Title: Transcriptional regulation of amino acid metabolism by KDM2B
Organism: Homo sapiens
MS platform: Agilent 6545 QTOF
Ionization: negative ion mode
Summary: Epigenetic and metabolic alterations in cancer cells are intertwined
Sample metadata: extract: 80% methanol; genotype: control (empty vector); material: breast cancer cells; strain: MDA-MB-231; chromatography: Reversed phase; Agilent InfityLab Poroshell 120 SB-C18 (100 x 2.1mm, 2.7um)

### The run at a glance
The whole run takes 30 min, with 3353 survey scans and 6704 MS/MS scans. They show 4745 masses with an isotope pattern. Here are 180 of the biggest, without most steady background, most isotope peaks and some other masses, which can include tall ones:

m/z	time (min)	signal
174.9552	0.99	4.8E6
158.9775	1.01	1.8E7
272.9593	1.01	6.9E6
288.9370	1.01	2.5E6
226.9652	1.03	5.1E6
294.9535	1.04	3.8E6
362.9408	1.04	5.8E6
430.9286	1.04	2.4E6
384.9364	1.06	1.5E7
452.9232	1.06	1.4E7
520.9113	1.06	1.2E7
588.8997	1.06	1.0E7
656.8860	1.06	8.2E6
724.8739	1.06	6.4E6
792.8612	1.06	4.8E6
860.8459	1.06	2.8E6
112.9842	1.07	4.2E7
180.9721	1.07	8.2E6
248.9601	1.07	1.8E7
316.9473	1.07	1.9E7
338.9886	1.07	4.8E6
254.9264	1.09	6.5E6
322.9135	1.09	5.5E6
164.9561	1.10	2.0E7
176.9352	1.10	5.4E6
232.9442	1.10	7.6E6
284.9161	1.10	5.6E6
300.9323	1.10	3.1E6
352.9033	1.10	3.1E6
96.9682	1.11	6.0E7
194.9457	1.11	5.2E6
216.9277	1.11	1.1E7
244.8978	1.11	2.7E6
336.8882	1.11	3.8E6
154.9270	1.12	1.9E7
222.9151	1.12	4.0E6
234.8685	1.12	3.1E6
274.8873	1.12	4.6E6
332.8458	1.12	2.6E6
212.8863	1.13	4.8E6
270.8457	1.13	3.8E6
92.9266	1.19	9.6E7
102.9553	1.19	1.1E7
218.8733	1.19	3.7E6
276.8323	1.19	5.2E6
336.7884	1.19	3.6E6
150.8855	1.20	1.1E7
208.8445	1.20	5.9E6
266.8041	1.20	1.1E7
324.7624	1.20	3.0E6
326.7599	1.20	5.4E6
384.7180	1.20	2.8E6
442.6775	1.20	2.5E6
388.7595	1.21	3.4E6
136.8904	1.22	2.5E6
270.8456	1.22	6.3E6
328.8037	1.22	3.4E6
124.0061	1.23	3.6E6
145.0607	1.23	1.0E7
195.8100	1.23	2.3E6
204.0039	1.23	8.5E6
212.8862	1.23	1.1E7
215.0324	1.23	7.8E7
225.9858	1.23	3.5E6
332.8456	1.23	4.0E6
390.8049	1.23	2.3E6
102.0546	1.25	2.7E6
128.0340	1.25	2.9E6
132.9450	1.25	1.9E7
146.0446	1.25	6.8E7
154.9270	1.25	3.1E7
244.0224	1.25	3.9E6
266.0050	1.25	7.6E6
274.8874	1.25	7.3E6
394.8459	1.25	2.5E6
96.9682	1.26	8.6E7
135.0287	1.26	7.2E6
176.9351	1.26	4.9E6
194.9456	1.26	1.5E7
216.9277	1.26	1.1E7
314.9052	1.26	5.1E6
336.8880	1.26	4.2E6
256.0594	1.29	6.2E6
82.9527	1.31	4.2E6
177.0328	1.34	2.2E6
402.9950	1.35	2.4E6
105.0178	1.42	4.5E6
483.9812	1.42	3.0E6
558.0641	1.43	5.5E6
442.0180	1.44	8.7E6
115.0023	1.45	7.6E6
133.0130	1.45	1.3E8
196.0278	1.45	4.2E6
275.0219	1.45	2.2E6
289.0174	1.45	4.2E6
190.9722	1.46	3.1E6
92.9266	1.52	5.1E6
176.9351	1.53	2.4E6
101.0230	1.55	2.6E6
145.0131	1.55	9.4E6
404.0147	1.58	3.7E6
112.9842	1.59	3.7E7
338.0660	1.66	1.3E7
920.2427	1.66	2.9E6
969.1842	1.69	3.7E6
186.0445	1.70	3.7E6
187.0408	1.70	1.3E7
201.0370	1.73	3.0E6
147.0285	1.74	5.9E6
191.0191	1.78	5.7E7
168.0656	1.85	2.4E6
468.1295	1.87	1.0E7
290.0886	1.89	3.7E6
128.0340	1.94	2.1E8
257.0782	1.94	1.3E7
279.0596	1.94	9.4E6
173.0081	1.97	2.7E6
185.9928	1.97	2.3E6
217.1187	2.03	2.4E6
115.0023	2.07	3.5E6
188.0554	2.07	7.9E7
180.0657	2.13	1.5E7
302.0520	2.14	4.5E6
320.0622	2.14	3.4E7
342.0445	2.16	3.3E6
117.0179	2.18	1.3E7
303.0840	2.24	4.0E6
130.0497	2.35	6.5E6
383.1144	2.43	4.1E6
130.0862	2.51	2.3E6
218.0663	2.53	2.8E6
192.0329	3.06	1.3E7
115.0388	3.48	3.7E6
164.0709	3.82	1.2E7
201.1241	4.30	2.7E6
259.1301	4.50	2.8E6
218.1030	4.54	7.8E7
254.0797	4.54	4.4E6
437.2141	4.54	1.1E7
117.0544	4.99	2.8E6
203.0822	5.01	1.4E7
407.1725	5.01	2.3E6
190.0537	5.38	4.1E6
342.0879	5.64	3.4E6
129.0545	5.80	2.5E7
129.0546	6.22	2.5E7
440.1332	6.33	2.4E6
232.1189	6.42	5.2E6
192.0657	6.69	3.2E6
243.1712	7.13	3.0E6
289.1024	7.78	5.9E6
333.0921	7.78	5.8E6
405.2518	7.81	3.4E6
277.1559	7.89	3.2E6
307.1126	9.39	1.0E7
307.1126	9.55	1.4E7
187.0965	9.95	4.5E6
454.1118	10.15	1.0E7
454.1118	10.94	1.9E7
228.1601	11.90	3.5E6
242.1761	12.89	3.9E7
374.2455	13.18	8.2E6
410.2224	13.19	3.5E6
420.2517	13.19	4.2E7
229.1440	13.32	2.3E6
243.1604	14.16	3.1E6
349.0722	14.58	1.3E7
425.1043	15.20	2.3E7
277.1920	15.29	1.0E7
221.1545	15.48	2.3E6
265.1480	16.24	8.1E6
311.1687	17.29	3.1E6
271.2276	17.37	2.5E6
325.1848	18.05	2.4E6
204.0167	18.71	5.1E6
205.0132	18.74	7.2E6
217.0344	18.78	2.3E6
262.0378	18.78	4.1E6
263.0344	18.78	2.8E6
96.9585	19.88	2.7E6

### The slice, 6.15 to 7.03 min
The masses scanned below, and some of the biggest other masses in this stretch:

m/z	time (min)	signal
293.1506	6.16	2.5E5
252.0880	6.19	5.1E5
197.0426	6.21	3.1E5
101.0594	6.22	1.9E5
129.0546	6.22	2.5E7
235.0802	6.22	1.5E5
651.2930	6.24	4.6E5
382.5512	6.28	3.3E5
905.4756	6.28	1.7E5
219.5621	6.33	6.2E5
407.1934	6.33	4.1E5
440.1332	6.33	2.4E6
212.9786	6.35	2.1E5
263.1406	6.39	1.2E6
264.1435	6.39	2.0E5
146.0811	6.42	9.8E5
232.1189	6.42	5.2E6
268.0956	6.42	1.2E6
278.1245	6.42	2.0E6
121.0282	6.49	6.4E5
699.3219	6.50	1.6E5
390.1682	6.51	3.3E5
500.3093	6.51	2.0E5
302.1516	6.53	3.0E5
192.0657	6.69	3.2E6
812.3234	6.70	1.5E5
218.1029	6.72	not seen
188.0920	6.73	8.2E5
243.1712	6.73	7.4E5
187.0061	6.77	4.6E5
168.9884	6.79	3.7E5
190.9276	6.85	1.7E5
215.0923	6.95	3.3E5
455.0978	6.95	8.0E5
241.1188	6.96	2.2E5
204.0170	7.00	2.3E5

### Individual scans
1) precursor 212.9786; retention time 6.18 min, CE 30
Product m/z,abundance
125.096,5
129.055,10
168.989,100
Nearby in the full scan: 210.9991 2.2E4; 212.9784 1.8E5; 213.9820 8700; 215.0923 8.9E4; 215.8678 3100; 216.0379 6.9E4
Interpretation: Likely PFBA, O=C(O)C(F)(F)C(F)(F)C(F)(F)F (C4HF7O2, [M-H]-). A better scan would help confirm this.
Possible structures for C4HF7O2 [M-H]- (probability):
  PFBA, O=C(O)C(F)(F)C(F)(F)C(F)(F)F (0.89)
  other (0.11)
Peak formulas, by exact mass:
  168.989 = C3F7- (loss of CO2)

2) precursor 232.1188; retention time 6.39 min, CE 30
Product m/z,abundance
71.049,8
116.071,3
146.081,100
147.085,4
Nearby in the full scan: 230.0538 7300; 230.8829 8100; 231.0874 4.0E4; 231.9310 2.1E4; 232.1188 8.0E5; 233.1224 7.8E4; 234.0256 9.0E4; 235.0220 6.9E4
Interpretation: Likely formula C10H19NO5 ([M-H]-, ion C10H18NO5-). Class: Carboxylic acids and derivatives.
Possible structures for C10H19NO5 [M-H]- (probability):
  Methyl pantothenate, COC(=O)CCNC(=O)C(O)C(C)(C)CO (0.45)
  CC(CNC(=O)C(O)C(C)(C)CO)C(=O)O (0.05)
  Hopantenic acid, CC(C)(CO)C(O)C(=O)NCCCC(=O)O (0.04)
  other (0.46)
Peak formulas, by exact mass:
  146.081 = C6H12NO3- (loss of C4H6O2)

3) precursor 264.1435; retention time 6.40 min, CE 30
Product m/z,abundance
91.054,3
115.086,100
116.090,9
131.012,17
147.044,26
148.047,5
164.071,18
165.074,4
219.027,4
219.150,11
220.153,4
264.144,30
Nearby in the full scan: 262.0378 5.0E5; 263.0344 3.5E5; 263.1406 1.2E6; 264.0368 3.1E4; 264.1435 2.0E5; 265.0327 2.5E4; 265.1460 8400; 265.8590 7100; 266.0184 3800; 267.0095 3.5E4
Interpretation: [M-H]- of C14H20N2O3; a weak lead is Valylphenylalanine, CC(C)C(N)C(=O)NC(Cc1ccccc1)C(=O)O or something close to it. Class: Carboxylic acids and derivatives. The selected precursor is its M+1 isotope peak.

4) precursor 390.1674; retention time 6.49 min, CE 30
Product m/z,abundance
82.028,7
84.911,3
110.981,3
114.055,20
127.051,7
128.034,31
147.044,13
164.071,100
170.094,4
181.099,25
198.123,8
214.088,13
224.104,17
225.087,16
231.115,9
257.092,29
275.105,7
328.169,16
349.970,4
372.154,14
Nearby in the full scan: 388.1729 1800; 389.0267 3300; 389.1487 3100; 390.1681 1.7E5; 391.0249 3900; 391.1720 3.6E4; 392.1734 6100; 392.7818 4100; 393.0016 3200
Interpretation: [M-H]- of C19H25N3O6; probably Pro-Glu-Phe, O=C(O)CCC(NC(=O)C1CCCN1)C(=O)NC(Cc1ccccc1)C(=O)O or a near isomer. Class: Carboxylic acids and derivatives.
Peak formulas, by exact mass:
  372.154 = C19H22N3O5- (loss of H2O)
  257.092 = C14H13N2O3-
  224.104 = C12H16O4-•
  198.123 = C9H16N3O2-
  164.071 = C9H10NO2-
  147.044 = C9H7O2-
  128.034 = C5H6NO3-
  127.051 = C5H7N2O2-
  114.055 = C5H8NO2-

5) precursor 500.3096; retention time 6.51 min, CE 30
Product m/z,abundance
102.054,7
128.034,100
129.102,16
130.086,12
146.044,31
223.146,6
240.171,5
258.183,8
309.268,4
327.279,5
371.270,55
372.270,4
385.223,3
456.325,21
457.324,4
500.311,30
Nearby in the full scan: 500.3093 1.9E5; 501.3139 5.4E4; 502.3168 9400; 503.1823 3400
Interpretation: Best ion formula, uncertain: C23H42N5O7-.
Peak formulas, by exact mass:
  500.311 = C23H42N5O7- (precursor)
  327.279 = C22H35N2-
  240.171 = C12H22N3O2-
  146.044 = C5H8NO4-
  130.086 = C6H12NO2-
  129.102 = C6H13N2O-
  128.034 = C5H6NO3-
  102.054 = C4H8NO2-

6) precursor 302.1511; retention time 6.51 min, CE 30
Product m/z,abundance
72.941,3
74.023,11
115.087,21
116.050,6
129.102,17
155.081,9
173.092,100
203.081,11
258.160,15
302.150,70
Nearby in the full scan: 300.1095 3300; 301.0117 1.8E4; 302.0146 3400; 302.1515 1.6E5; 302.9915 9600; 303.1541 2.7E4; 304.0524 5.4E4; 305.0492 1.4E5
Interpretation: [M-H]- of C16H21N3O3; probably Val-trp, CC(C)C(N)C(=O)NC(Cc1c[nH]c2ccccc12)C(=O)O or a near isomer. Class: Carboxylic acids and derivatives.
Peak formulas, by exact mass:
  302.150 = C16H20N3O3- (precursor)
  258.160 = C15H20N3O- (loss of CO2)
  203.081 = C11H11N2O2- (loss of C5H9NO)
  173.092 = C7H13N2O3-
  155.081 = C7H11N2O2-
  129.102 = C6H13N2O-
  116.050 = C8H6N-
  115.087 = C5H11N2O-
  74.023 = C2H4NO2-

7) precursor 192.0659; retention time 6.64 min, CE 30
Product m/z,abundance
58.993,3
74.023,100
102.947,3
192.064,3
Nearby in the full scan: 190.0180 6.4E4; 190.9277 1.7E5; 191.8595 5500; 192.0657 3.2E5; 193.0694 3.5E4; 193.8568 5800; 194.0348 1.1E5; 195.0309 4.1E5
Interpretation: Likely formula C10H11NO3 ([M-H]-, ion C10H10NO3-).
Possible structures for C10H11NO3 [M-H]- (probability):
  Phenylacetylglycine, O=C(O)CNC(=O)Cc1ccccc1 (0.23)
  other (0.77)
Peak formulas, by exact mass:
  192.064 = C10H10NO3- (precursor)
  74.023 = C2H4NO2-

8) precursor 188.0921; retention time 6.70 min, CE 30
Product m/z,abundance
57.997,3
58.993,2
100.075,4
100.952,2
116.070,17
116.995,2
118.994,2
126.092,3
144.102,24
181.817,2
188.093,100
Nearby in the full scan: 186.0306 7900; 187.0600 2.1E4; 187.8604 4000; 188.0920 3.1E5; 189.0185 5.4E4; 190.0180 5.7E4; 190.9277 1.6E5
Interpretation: Mass differences fit CO2 to 144.102. Formula: undetermined. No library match.

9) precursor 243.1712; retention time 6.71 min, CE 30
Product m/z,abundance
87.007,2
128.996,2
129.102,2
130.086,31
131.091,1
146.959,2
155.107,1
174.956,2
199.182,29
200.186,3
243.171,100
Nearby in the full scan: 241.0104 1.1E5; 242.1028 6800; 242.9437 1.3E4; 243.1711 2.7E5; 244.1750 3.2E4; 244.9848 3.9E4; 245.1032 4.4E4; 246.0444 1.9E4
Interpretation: Likely formula C12H24N2O3 ([M-H]-, ion C12H23N2O3-). The call may need more than this one scan.
Possible structures for C12H24N2O3 [M-H]- (probability):
  H-Leu-Ile-OH, CCC(C)C(NC(=O)C(N)CC(C)C)C(=O)O (0.05)
  H-Ile-Leu-OH, CCC(C)C(N)C(=O)NC(CC(C)C)C(=O)O (0.03)
  Leucylleucine, CC(C)CC(N)C(=O)NC(CC(C)C)C(=O)O (0.03)
  other (0.89)
Peak formulas, by exact mass:
  243.171 = C12H23N2O3- (precursor)
  155.107 = C9H15O2- (loss of C3H8N2O)
  130.086 = C6H12NO2-
  129.102 = C6H13N2O-

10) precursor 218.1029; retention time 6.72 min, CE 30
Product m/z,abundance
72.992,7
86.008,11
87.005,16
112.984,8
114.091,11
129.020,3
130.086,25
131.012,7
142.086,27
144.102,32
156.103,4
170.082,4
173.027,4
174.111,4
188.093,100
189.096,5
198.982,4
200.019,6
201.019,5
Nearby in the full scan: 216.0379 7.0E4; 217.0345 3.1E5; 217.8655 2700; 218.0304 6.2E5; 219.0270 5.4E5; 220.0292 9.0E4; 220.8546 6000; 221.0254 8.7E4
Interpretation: Likely formula C9H17NO5 ([M-H]-, ion C9H16NO5-).

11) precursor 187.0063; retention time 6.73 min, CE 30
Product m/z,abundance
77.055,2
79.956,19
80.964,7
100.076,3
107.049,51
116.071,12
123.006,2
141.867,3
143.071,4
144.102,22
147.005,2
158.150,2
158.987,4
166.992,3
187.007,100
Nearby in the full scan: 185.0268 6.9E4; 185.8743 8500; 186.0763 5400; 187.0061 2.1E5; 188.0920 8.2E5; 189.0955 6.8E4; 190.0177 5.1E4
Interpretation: Tentatively p-Cresol sulfate, Cc1ccc(OS(=O)(=O)O)cc1 (C7H8O4S, [M-H]-). Class: Organic sulfuric acids and derivatives. A better scan would help confirm this.
Possible structures for C7H8O4S [M-H]- (probability):
  p-Cresol sulfate, Cc1ccc(OS(=O)(=O)O)cc1 (0.64)
  o-cresol sulfate, Cc1ccccc1OS(=O)(=O)O (0.04)
  other (0.32)
Peak formulas, by exact mass:
  187.007 = C7H7O4S- (precursor)
  107.049 = C7H7O- (loss of SO3)
  80.964 = HO3S-

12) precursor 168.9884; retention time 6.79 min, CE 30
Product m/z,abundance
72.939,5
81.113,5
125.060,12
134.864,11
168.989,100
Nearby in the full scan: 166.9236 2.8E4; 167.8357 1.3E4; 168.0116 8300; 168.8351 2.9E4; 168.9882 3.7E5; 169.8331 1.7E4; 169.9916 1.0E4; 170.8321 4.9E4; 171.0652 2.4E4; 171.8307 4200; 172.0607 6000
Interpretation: Reads as inorganic or metal-containing ion. A better scan would help confirm this.

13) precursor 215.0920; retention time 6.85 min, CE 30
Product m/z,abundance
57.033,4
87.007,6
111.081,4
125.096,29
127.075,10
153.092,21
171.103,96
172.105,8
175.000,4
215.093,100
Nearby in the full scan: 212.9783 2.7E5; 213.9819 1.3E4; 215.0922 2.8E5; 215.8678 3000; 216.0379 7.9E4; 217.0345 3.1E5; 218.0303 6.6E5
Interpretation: Formula: undetermined. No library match.

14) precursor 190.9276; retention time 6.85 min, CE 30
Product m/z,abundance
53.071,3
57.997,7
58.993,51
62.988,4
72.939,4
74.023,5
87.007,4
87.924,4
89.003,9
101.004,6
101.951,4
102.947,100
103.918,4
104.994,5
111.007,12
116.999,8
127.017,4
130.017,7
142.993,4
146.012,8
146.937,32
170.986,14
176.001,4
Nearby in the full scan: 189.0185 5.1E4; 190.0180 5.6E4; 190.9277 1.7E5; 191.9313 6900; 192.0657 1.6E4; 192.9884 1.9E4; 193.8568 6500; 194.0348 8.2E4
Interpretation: Reads as inorganic or metal-containing ion.

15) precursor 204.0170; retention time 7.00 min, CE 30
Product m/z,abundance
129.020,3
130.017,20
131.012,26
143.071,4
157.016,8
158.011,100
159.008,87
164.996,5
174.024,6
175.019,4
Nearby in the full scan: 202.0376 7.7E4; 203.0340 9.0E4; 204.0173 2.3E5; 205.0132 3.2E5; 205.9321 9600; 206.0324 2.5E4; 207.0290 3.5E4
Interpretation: Mass differences fit CH2O2 to 158.011, C2H2O3 to 130.017. Formula: undetermined. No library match.

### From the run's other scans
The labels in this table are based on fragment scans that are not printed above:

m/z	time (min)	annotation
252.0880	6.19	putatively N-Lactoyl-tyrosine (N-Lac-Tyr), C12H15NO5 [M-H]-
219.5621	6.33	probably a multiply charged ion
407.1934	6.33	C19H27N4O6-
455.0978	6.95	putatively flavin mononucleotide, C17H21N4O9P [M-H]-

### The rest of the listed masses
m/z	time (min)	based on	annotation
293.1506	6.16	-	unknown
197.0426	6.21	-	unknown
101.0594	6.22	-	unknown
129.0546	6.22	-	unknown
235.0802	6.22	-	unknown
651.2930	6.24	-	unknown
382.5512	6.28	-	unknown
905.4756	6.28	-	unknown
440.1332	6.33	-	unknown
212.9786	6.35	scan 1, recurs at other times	likely PFBA, C4HF7O2 [M-H]-, usually a lab contaminant (perhaps background, or a peak's tail)
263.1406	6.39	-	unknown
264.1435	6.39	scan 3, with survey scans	probably an isotope peak of 263.1406
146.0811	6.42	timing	probably an in-source fragment of the molecule that gives 232.1189 (C10H19NO5)
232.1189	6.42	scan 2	probably C10H19NO5 [M-H]-
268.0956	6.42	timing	probably [M+Cl]- of the molecule that gives 232.1189 (C10H19NO5)
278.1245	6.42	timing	probably [M+HCOO]- of the molecule that gives 232.1189 (C10H19NO5)
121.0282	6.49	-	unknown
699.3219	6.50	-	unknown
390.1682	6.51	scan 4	likely Pro-Glu-Phe or an isomer, C19H25N3O6 [M-H]-
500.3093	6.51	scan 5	tentatively C23H42N5O7-
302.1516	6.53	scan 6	likely Val-trp or an isomer, C16H21N3O3 [M-H]-
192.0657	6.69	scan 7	probably C10H11NO3 [M-H]-
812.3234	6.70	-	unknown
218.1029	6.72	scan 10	probably C9H17NO5 [M-H]- (not in the survey scan, so doubtful)
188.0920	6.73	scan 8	unknown
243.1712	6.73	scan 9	probably C12H24N2O3 [M-H]-
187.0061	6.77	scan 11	tentatively p-Cresol sulfate, C7H8O4S [M-H]-
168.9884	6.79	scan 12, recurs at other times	probably an inorganic or metal-containing ion (perhaps background, or a peak's tail)
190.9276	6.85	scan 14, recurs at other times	probably an inorganic or metal-containing ion (perhaps background, or a peak's tail)
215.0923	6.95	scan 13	unknown
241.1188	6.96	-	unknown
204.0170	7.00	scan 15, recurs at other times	unknown (perhaps background, or a peak's tail)

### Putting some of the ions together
- At 6.42 min, 4 masses probably come from one molecule, C10H19NO5: 232.1189 [M-H]-, 278.1245 [M+HCOO]-, 268.0956 [M+Cl]- and 146.0811 fragment.